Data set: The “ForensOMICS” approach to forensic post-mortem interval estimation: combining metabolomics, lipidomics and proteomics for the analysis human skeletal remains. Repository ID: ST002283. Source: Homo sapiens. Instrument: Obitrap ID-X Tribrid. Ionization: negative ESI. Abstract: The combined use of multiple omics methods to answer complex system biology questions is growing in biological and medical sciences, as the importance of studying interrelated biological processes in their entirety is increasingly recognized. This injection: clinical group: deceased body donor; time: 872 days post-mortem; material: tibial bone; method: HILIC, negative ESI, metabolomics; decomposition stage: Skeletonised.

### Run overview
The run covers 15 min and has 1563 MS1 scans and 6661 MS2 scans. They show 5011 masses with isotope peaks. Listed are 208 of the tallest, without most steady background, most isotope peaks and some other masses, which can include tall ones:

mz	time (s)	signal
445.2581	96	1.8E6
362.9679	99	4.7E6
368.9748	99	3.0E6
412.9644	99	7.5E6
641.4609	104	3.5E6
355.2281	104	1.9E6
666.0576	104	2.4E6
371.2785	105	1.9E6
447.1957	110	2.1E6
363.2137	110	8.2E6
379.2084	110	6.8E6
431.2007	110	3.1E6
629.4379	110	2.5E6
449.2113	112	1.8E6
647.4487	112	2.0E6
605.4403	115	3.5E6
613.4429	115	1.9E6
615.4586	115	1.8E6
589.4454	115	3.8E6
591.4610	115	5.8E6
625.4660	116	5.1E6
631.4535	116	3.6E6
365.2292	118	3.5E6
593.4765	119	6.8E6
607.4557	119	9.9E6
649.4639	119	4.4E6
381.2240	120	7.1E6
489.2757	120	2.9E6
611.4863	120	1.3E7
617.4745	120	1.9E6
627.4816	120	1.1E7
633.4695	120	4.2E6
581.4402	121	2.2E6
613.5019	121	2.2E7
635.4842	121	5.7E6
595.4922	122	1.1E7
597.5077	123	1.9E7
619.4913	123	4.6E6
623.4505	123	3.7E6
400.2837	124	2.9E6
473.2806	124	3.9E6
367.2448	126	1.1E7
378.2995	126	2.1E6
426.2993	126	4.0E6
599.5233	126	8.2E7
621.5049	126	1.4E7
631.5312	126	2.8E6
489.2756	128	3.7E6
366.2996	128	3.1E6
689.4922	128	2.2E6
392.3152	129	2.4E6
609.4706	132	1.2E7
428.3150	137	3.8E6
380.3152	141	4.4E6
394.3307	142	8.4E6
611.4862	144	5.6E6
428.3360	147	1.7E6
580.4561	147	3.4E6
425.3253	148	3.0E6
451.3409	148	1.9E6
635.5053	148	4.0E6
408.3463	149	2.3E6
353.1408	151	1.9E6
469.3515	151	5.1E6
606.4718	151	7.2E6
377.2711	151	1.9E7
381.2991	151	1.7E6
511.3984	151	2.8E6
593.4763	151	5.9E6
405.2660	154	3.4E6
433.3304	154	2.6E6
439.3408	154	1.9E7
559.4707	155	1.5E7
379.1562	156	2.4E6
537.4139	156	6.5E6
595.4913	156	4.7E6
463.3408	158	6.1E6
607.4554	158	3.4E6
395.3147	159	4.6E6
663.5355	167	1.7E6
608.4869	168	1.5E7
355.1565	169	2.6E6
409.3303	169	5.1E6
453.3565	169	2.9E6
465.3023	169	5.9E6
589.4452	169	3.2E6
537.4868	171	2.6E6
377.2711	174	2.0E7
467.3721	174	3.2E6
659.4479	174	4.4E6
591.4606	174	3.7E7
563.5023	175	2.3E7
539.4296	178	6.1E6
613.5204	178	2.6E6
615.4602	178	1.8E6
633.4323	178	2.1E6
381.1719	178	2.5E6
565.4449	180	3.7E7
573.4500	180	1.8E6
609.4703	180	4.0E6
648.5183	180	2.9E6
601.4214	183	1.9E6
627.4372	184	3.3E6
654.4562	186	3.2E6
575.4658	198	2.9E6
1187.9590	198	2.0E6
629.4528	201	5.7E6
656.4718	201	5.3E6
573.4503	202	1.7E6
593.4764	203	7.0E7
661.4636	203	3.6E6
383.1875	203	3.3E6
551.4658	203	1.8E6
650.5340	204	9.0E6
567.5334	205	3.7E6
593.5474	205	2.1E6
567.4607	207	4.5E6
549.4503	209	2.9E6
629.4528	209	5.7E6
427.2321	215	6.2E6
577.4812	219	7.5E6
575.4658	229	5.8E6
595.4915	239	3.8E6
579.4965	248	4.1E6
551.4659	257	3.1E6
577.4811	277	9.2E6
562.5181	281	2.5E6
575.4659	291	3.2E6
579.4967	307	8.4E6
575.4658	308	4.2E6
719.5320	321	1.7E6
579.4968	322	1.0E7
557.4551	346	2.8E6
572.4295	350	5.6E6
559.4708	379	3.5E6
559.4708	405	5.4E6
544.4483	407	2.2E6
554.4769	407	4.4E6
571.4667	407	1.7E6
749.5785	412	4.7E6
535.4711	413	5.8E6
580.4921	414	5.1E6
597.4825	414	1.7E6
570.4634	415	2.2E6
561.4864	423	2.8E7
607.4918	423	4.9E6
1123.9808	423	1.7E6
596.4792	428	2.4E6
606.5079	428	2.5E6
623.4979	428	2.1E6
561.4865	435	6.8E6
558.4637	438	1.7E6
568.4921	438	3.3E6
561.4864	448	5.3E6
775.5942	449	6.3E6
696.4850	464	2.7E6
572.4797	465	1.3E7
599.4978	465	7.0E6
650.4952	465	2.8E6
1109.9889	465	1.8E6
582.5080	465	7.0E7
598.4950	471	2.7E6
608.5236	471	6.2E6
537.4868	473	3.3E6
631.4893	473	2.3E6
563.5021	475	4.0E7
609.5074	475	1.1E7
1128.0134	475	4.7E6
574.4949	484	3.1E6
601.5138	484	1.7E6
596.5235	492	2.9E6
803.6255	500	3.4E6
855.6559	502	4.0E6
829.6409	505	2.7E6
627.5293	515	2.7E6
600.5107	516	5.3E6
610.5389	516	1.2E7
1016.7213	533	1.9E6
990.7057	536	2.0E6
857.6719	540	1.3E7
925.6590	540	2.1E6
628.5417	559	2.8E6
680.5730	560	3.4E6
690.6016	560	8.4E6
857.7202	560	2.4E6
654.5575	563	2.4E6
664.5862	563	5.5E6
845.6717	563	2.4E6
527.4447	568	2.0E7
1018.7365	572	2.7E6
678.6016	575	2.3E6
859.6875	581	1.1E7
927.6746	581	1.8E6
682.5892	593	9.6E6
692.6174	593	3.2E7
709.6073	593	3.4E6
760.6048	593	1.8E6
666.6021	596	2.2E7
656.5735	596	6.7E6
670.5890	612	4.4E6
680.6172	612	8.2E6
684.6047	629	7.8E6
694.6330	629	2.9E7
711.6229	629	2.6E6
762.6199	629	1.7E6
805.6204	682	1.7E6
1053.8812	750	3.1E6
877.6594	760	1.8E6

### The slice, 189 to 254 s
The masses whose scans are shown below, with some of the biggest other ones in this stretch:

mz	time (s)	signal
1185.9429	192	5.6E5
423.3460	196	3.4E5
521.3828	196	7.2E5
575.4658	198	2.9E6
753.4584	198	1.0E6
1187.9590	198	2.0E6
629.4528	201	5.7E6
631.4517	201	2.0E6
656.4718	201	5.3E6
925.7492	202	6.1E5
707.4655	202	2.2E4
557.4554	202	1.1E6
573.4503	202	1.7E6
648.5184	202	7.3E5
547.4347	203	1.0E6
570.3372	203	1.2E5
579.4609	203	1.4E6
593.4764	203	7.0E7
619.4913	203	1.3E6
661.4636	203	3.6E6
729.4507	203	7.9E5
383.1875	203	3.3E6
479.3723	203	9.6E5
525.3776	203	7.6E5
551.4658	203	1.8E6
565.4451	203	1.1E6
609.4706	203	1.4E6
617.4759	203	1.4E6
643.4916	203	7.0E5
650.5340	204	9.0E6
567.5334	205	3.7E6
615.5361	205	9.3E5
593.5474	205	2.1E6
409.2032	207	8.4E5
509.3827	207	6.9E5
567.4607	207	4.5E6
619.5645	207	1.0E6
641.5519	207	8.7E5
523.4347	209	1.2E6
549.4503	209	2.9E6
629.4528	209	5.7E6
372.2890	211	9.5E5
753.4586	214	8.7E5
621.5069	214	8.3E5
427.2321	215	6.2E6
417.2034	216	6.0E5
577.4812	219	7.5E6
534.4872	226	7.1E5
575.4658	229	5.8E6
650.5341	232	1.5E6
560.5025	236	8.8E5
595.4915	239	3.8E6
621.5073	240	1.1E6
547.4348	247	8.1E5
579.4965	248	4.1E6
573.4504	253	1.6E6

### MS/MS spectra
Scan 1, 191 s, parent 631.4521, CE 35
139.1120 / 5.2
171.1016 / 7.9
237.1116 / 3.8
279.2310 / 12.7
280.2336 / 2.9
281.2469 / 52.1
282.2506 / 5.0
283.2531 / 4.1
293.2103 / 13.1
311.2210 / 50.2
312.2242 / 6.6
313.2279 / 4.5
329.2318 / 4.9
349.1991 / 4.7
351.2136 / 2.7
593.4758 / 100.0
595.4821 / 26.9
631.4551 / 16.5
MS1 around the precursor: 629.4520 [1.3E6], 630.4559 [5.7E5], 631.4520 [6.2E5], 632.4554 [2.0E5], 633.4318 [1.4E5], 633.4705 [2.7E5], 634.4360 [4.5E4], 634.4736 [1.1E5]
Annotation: Likely formula C36H66O7 ([M+Na-2H]-, ion C36H64NaO7-). Another ion of the same compound would help confirm this. Confidence 0.75.
Peaks:
- 631.4551 precursor
- 171.1016 C9H15O3-
- 139.1120 C9H15O-

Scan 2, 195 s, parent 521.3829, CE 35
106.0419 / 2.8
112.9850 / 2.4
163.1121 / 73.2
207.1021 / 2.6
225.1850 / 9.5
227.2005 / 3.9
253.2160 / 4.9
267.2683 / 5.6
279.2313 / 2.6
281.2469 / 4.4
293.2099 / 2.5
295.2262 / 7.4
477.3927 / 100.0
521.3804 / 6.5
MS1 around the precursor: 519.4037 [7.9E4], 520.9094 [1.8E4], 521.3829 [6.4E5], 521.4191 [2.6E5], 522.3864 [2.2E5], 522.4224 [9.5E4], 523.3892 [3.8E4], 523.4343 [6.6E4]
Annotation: Tentative composition C31H53O6-. Confidence 0.67.
Peaks:
- 521.3804 precursor
- 477.3927 C30H53O4- (CO2 lost)
- 295.2262 C18H31O3-
- 281.2469 C18H33O2-
- 267.2683 C18H35O-
- 253.2160 C16H29O2-
- 225.1850 C14H25O2-
- 163.1121 C11H15O-

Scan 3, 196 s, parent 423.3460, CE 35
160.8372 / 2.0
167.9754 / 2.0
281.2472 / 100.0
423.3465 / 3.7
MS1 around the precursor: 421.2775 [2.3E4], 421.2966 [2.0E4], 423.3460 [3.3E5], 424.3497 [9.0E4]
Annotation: Tentative formulas, best first: C26H47O4- 0.38.

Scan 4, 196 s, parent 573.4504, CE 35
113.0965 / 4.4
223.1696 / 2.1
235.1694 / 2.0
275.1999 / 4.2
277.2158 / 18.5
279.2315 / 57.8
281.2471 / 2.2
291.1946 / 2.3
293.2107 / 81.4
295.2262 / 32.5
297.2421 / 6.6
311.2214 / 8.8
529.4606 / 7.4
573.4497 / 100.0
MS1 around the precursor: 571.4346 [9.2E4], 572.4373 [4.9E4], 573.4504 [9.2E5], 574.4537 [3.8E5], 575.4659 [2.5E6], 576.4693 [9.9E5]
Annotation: Ion formula C36H61O5-; adduct and structure open. Confidence 1.00.
Peaks:
- 573.4497 precursor
- 529.4606 C35H61O3- (CO2 lost)
- 311.2214 C18H31O4-
- 297.2421 C18H33O3-
- 295.2262 C18H31O3-
- 293.2107 C18H29O3-
- 279.2315 C18H31O2-
- 277.2158 C18H29O2-
- 275.1999 C18H27O2-
- 113.0965 C7H13O-

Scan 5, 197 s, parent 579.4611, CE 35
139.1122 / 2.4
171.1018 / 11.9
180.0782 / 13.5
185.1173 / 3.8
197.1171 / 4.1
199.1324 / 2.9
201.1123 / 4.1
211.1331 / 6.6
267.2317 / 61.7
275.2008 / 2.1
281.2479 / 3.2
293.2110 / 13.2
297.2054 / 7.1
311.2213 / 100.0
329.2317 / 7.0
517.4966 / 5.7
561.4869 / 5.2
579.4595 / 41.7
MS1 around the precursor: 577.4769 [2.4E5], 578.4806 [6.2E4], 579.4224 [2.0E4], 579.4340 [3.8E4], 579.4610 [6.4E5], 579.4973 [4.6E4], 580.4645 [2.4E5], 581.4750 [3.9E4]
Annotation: Ion formula C35H63O6-; adduct and structure open. Confidence 0.99. Likely class: Fatty Acyls.
Peaks:
- 579.4595 precursor
- 329.2317 C18H33O5-
- 311.2213 C18H31O4-
- 297.2054 C17H29O4-
- 293.2110 C18H29O3-
- 267.2317 C17H31O2-
- 211.1331 C12H19O3-
- 201.1123 C10H17O4-
- 197.1171 C11H17O3-
- 171.1018 C9H15O3-

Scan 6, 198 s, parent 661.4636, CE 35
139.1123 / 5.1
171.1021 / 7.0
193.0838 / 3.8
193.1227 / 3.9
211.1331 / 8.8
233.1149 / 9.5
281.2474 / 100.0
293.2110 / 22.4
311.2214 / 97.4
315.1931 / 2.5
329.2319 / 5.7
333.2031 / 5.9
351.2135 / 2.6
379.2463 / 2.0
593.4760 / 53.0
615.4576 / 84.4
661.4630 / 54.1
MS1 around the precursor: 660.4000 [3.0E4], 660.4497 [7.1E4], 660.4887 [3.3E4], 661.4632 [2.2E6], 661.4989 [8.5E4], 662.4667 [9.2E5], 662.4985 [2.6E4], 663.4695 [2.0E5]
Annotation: Ion formula C37H66NaO8-; adduct and structure open. Confidence 0.98. Likely class: Fatty Acyls. Another ion of the same compound would help confirm this.
Peaks:
- 661.4630 precursor
- 615.4576 C36H64NaO6- (CH2O2 lost)
- 233.1149 C12H18NaO3-
- 211.1331 C12H19O3-
- 171.1021 C9H15O3-
- 139.1123 C9H15O-

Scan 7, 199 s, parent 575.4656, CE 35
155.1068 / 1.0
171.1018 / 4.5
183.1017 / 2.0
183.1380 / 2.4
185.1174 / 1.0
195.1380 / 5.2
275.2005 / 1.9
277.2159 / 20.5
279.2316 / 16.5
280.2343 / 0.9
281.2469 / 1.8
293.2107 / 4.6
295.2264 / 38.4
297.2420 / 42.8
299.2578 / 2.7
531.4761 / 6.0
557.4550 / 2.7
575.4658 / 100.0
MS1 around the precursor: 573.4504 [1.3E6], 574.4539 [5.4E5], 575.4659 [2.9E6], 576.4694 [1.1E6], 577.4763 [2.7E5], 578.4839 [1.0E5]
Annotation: Ion formula C36H63O5-; adduct and structure open. Confidence 1.00.
Peaks:
- 575.4658 precursor
- 557.4550 C36H61O4- (H2O lost)
- 531.4761 C35H63O3- (CO2 lost)
- 299.2578 C18H35O3-
- 297.2420 C18H33O3-
- 295.2264 C18H31O3-
- 293.2107 C18H29O3-
- 281.2469 C18H33O2-
- 279.2316 C18H31O2-
- 277.2159 C18H29O2-
- 275.2005 C18H27O2-
- 195.1380 C12H19O2-
- 183.1380 C11H19O2-
- 183.1017 C10H15O3-
- 171.1018 C9H15O3-

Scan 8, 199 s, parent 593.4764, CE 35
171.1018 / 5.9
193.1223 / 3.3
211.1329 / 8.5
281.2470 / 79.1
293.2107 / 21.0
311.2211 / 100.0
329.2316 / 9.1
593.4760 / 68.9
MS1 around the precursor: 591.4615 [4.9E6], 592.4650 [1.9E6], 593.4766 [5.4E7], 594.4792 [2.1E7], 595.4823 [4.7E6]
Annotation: Ion formula C36H65O6-; adduct and structure open. Confidence 1.00. Likely class: Fatty Acyls.
Peaks:
- 593.4760 precursor
- 329.2316 C18H33O5-
- 311.2211 C18H31O4-
- 293.2107 C18H29O3-
- 281.2470 C18H33O2-
- 211.1329 C12H19O3-
- 171.1018 C9H15O3-

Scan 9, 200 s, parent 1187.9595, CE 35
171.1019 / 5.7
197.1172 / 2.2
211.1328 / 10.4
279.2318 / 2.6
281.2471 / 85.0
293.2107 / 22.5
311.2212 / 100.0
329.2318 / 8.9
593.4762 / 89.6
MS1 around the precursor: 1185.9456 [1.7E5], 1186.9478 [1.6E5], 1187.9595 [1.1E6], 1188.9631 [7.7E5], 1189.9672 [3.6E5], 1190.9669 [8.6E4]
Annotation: Elutes with scan 8, and together they fit one molecule, C36H66O6, as [M-H]- there and [2M-H]- here. The ion is then C72H131O12-.
Peaks:
- 329.2318 C18H33O5-
- 311.2212 C18H31O4-
- 293.2107 C18H29O3-
- 281.2471 C18H33O2-
- 211.1328 C12H19O3-
- 171.1019 C9H15O3-

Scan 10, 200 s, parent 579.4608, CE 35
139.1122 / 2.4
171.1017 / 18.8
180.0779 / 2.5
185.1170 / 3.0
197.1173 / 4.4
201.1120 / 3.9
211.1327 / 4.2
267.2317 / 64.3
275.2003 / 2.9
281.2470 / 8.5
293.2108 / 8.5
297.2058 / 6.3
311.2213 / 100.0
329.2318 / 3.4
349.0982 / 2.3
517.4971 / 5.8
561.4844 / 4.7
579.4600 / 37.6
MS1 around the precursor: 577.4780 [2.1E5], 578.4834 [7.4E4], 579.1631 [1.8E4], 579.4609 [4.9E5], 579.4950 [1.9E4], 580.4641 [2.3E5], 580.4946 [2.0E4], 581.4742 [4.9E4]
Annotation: Ion formula C35H63O6-; adduct and structure open. Confidence 0.99.
Peaks:
- 579.4600 precursor
- 311.2213 C18H31O4-
- 297.2058 C17H29O4-
- 293.2108 C18H29O3-
- 281.2470 C18H33O2-
- 267.2317 C17H31O2-
- 211.1327 C12H19O3-
- 197.1173 C11H17O3-
- 171.1017 C9H15O3-

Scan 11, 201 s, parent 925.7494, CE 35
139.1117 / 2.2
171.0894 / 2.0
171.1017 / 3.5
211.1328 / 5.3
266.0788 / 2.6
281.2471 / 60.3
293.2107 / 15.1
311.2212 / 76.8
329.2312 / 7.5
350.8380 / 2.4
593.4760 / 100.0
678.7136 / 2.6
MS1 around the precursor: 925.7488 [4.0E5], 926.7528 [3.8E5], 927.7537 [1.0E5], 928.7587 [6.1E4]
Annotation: Tentative composition C58H101O8-.
Peaks:
- 593.4760 C36H65O6-
- 329.2312 C18H33O5-
- 311.2212 C18H31O4-
- 293.2107 C18H29O3-
- 281.2471 C18H33O2-
- 211.1328 C12H19O3-

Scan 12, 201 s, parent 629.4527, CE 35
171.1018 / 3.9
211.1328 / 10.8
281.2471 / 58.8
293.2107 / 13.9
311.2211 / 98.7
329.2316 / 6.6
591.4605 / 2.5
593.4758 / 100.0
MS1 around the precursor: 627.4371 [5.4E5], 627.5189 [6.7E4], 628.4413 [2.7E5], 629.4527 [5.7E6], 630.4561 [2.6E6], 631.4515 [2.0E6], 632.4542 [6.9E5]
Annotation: Appears at about the same time as scan 8, and the two masses fit one molecule, C36H66O6, as [M-H]- there and [M+Cl]- here. The ion is then C36H66ClO6-.
Peaks:
- 593.4758 C36H65O6- (HCl lost)
- 329.2316 C18H33O5-
- 311.2211 C18H31O4-
- 293.2107 C18H29O3-
- 281.2471 C18H33O2-
- 211.1328 C12H19O3-

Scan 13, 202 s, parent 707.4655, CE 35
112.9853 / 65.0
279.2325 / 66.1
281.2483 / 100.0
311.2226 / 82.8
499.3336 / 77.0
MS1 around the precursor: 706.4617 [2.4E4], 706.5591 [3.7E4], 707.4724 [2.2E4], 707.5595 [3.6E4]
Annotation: Ion formula C38H66F3O8-; adduct and structure open. Confidence 0.97. Likely class: Fatty Acyls. Another ion of the same compound would help confirm this.
Peaks:
- 499.3336 C29H46F3O3-
- 281.2483 C18H33O2-
- 112.9853 C2F3O2-

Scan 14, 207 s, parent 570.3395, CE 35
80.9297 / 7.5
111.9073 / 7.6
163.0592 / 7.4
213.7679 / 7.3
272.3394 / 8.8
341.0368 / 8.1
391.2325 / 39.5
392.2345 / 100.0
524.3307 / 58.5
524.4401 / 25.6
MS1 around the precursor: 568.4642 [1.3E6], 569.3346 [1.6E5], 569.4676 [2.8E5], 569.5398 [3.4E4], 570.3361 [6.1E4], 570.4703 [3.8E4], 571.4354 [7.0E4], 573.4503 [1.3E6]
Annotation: Mass differences fit CH2O2 to 524.3307. Tentative formulas, best first: C26H53NO10P- 0.30; C28H48N3O9- 0.11.

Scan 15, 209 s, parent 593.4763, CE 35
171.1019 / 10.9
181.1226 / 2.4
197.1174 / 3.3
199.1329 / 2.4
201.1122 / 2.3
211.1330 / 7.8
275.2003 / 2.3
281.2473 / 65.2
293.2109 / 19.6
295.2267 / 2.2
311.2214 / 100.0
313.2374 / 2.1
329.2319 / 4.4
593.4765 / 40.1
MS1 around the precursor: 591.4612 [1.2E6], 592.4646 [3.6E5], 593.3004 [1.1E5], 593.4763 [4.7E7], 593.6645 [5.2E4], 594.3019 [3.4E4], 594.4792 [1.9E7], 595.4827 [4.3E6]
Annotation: Ion formula C36H65O6-; adduct and structure open. Confidence 1.00.
Peaks:
- 593.4765 precursor
- 329.2319 C18H33O5-
- 311.2214 C18H31O4-
- 293.2109 C18H29O3-
- 281.2473 C18H33O2-
- 211.1330 C12H19O3-
- 171.1019 C9H15O3-

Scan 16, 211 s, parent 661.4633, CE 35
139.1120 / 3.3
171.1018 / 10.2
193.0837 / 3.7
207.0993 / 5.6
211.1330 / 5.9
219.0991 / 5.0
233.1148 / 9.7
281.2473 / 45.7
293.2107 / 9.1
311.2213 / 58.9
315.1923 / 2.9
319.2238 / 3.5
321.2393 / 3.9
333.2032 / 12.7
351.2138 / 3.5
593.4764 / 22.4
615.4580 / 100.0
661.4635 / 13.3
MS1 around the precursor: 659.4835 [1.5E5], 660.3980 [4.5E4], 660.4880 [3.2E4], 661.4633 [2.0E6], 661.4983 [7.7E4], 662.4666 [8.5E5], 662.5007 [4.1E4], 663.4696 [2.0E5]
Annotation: This mass peaks at the same time as that of scan 8, and the two masses fit one molecule, C36H66O6, as [M-H]- there and [M-H+HCOONa]- here. So this ion is probably C37H66NaO8-.
Peaks:
- 661.4635 precursor
- 615.4580 C36H64NaO6- (CH2O2 lost)
- 233.1148 C12H18NaO3-
- 219.0991 C11H16NaO3-
- 211.1330 C12H19O3-
- 207.0993 C10H16NaO3-
- 171.1018 C9H15O3-

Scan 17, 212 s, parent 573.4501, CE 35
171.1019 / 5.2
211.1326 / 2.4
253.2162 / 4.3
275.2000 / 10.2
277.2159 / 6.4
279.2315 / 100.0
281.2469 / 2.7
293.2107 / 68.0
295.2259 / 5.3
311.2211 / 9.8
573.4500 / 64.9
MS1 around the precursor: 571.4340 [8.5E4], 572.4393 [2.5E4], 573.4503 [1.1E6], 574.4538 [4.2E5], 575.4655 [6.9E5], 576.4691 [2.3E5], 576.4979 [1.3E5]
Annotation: Ion formula C36H61O5-; adduct and structure open. Confidence 1.00.
Peaks:
- 573.4500 precursor
- 311.2211 C18H31O4-
- 295.2259 C18H31O3-
- 293.2107 C18H29O3-
- 279.2315 C18H31O2-
- 277.2159 C18H29O2-
- 275.2000 C18H27O2-
- 253.2162 C16H29O2-
- 171.1019 C9H15O3-

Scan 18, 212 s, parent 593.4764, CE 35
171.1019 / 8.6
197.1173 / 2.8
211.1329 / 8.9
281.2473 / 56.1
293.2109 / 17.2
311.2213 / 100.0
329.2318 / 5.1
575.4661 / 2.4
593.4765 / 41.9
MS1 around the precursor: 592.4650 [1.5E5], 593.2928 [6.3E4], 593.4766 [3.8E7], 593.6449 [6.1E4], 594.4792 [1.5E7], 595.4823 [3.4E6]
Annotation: Ion formula C36H65O6-; adduct and structure open. Confidence 1.00.
Peaks:
- 593.4765 precursor
- 329.2318 C18H33O5-
- 311.2213 C18H31O4-
- 293.2109 C18H29O3-
- 281.2473 C18H33O2-
- 211.1329 C12H19O3-
- 171.1019 C9H15O3-

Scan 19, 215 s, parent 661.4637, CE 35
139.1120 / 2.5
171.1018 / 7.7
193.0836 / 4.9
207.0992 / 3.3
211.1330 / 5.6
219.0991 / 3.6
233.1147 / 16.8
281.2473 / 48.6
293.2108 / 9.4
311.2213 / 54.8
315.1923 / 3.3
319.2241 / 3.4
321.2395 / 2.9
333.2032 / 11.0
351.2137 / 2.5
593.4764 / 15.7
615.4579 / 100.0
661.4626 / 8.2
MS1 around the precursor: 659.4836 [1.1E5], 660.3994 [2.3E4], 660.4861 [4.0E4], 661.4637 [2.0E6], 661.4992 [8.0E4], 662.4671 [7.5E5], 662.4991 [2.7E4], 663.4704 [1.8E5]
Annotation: This mass peaks at the same time as that of scan 8, and the two masses fit one molecule, C36H66O6, as [M-H]- there and [M-H+HCOONa]- here. The ion is then C37H66NaO8-.
Peaks:
- 661.4626 precursor
- 615.4579 C36H64NaO6- (CH2O2 lost)
- 233.1147 C12H18NaO3-
- 211.1330 C12H19O3-
- 193.0836 C9H14NaO3-
- 171.1018 C9H15O3-

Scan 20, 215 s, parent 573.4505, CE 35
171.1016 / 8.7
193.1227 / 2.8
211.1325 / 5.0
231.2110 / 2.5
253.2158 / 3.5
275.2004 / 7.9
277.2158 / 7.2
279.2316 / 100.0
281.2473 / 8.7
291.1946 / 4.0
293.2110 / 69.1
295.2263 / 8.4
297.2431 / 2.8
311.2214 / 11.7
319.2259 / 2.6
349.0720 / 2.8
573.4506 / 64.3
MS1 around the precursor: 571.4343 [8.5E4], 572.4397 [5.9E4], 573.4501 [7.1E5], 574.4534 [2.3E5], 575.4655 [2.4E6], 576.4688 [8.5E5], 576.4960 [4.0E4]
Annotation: Ion formula C36H61O5-; adduct and structure open. Confidence 1.00.
Peaks:
- 573.4506 precursor
- 311.2214 C18H31O4-
- 295.2263 C18H31O3-
- 293.2110 C18H29O3-
- 281.2473 C18H33O2-
- 279.2316 C18H31O2-
- 277.2158 C18H29O2-
- 275.2004 C18H27O2-
- 211.1325 C12H19O3-
- 171.1016 C9H15O3-

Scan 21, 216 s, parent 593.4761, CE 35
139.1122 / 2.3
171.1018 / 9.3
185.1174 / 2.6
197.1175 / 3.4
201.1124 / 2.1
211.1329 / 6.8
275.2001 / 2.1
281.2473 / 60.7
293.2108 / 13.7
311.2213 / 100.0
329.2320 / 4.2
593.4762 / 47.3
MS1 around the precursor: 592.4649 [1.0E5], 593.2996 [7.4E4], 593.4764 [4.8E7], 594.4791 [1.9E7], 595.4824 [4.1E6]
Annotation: Ion formula C36H65O6-; adduct and structure open. Confidence 1.00.
Peaks:
- 593.4762 precursor
- 329.2320 C18H33O5-
- 311.2213 C18H31O4-
- 293.2108 C18H29O3-
- 281.2473 C18H33O2-
- 211.1329 C12H19O3-
- 171.1018 C9H15O3-

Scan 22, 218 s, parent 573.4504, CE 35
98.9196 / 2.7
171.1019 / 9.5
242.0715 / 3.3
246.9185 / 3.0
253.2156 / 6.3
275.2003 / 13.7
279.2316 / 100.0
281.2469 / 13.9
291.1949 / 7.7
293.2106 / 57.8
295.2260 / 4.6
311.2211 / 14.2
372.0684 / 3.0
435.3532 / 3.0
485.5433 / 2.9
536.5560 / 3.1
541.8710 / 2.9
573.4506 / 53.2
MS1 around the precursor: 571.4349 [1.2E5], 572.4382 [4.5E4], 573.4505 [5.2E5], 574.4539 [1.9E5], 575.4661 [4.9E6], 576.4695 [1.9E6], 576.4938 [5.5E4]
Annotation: Ion formula C36H61O5-; adduct and structure open. Confidence 1.00.
Peaks:
- 573.4506 precursor
- 311.2211 C18H31O4-
- 295.2260 C18H31O3-
- 293.2106 C18H29O3-
- 291.1949 C18H27O3-
- 281.2469 C18H33O2-
- 279.2316 C18H31O2-
- 275.2003 C18H27O2-
- 253.2156 C16H29O2-
- 171.1019 C9H15O3-

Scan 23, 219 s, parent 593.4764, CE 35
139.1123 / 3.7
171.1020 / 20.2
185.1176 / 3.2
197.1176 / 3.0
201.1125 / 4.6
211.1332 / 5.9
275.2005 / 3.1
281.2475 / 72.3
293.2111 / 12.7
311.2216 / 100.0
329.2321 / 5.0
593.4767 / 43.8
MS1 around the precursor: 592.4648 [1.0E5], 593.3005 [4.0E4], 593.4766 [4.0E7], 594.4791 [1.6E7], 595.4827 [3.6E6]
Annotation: Ion formula C36H65O6-; adduct and structure open. Confidence 1.00.
Peaks:
- 593.4767 precursor
- 329.2321 C18H33O5-
- 311.2216 C18H31O4-
- 293.2111 C18H29O3-
- 281.2475 C18H33O2-
- 211.1332 C12H19O3-
- 201.1125 C10H17O4-
- 171.1020 C9H15O3-

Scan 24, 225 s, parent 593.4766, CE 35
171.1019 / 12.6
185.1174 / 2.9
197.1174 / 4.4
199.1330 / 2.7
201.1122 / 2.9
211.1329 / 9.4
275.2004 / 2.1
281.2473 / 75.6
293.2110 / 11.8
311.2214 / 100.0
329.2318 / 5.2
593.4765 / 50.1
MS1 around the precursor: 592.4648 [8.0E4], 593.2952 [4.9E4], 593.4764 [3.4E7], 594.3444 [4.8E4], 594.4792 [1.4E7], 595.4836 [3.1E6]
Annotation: Ion formula C36H65O6-; adduct and structure open. Confidence 1.00. Likely class: Fatty Acyls.
Peaks:
- 593.4765 precursor
- 329.2318 C18H33O5-
- 311.2214 C18H31O4-
- 293.2110 C18H29O3-
- 281.2473 C18H33O2-
- 211.1329 C12H19O3-
- 197.1174 C11H17O3-
- 171.1019 C9H15O3-

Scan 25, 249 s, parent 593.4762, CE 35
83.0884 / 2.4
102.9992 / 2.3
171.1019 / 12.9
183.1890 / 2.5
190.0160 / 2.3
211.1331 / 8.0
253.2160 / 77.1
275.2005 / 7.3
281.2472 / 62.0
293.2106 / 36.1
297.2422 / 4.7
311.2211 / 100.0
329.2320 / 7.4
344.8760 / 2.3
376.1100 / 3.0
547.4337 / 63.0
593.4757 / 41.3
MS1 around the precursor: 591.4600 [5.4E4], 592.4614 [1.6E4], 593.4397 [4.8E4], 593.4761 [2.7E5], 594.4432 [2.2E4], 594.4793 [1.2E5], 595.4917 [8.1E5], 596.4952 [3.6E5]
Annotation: Ion formula C36H65O6-; adduct and structure open. Confidence 0.98. Likely class: Fatty Acyls.
Peaks:
- 593.4757 precursor
- 547.4337 C34H59O5- (C2H6O lost)
- 329.2320 C18H33O5-
- 311.2211 C18H31O4-
- 297.2422 C18H33O3-
- 293.2106 C18H29O3-
- 281.2472 C18H33O2-
- 275.2005 C18H27O2-
- 253.2160 C16H29O2-
- 211.1331 C12H19O3-
- 171.1019 C9H15O3-

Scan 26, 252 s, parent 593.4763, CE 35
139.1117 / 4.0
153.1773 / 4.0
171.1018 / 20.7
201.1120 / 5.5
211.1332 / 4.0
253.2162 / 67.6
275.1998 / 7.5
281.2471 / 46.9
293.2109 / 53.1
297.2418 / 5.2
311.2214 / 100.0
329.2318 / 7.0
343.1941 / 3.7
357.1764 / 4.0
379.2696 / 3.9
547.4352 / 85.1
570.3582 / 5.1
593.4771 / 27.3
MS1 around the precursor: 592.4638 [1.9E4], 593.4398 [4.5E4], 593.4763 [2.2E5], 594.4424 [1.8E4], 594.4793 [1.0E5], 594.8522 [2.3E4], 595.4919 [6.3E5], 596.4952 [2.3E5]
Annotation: Ion formula C36H65O6-; adduct and structure open. Confidence 0.98.
Peaks:
- 593.4771 precursor
- 547.4352 C34H59O5- (C2H6O lost)
- 329.2318 C18H33O5-
- 311.2214 C18H31O4-
- 297.2418 C18H33O3-
- 293.2109 C18H29O3-
- 281.2471 C18H33O2-
- 275.1998 C18H27O2-
- 253.2162 C16H29O2-
- 201.1120 C10H17O4-
- 171.1018 C9H15O3-

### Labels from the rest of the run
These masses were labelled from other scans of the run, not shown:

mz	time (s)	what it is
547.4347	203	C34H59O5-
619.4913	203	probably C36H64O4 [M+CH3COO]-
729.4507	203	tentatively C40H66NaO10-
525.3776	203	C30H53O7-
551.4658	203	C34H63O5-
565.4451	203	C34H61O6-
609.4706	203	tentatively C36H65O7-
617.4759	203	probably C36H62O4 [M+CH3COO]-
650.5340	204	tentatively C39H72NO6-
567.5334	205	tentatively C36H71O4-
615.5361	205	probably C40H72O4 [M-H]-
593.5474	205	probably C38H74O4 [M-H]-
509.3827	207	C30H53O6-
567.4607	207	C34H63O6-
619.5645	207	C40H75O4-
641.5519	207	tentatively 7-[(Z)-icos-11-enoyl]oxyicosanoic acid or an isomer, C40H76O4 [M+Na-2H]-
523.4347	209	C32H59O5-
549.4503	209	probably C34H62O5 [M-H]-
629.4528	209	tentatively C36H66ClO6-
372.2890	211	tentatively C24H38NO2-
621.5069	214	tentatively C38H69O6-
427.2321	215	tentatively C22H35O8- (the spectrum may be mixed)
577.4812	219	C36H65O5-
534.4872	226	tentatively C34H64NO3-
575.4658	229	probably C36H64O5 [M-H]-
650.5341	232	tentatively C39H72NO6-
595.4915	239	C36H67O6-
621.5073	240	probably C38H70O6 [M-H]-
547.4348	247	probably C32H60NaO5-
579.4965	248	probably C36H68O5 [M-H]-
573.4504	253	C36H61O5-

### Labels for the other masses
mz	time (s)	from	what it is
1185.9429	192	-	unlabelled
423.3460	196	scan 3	unlabelled
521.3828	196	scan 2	tentatively C31H53O6-
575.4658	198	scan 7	C36H63O5-
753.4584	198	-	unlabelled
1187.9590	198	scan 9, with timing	probably [2M-H]- of the molecule that gives 593.4764 (C36H66O6)
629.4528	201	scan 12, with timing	probably [M+Cl]- of the molecule that gives 593.4764 (C36H66O6)
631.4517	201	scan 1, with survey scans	probably an isotope peak of 629.4528, and not the ion that its scan alone suggests
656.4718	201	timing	probably [M+NO3]- of the molecule that gives 593.4764 (C36H66O6)
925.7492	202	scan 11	tentatively C58H101O8-
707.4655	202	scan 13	probably C38H66F3O8-
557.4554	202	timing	probably [M-H]- of the molecule that gives 617.4759 (C36H62O4)
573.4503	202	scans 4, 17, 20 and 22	C36H61O5-
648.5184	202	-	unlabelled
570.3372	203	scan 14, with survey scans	probably an isotope peak of 569.3343
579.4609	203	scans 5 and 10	C35H63O6-
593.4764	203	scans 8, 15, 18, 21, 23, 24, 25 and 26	C36H65O6-, which with 629.4528, 656.4718, 661.4636 and 1187.9590 fits [M-H]- of C36H66O6
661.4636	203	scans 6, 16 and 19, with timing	probably [M-H+HCOONa]- of the molecule that gives 593.4764 (C36H66O6)
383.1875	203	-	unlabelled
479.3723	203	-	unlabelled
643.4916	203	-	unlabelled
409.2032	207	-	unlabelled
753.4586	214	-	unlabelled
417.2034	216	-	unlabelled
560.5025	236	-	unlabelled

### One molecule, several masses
- At 203 s, 5 masses probably come from one molecule, C36H66O6: 593.4764 [M-H]-, 629.4528 [M+Cl]-, 656.4718 [M+NO3]-, 661.4636 [M-H+HCOONa]- and 1187.9590 [2M-H]-.
- At 203 s, 2 masses probably come from one molecule, C36H62O4: 617.4759 [M+CH3COO]- and 557.4554 [M-H]-.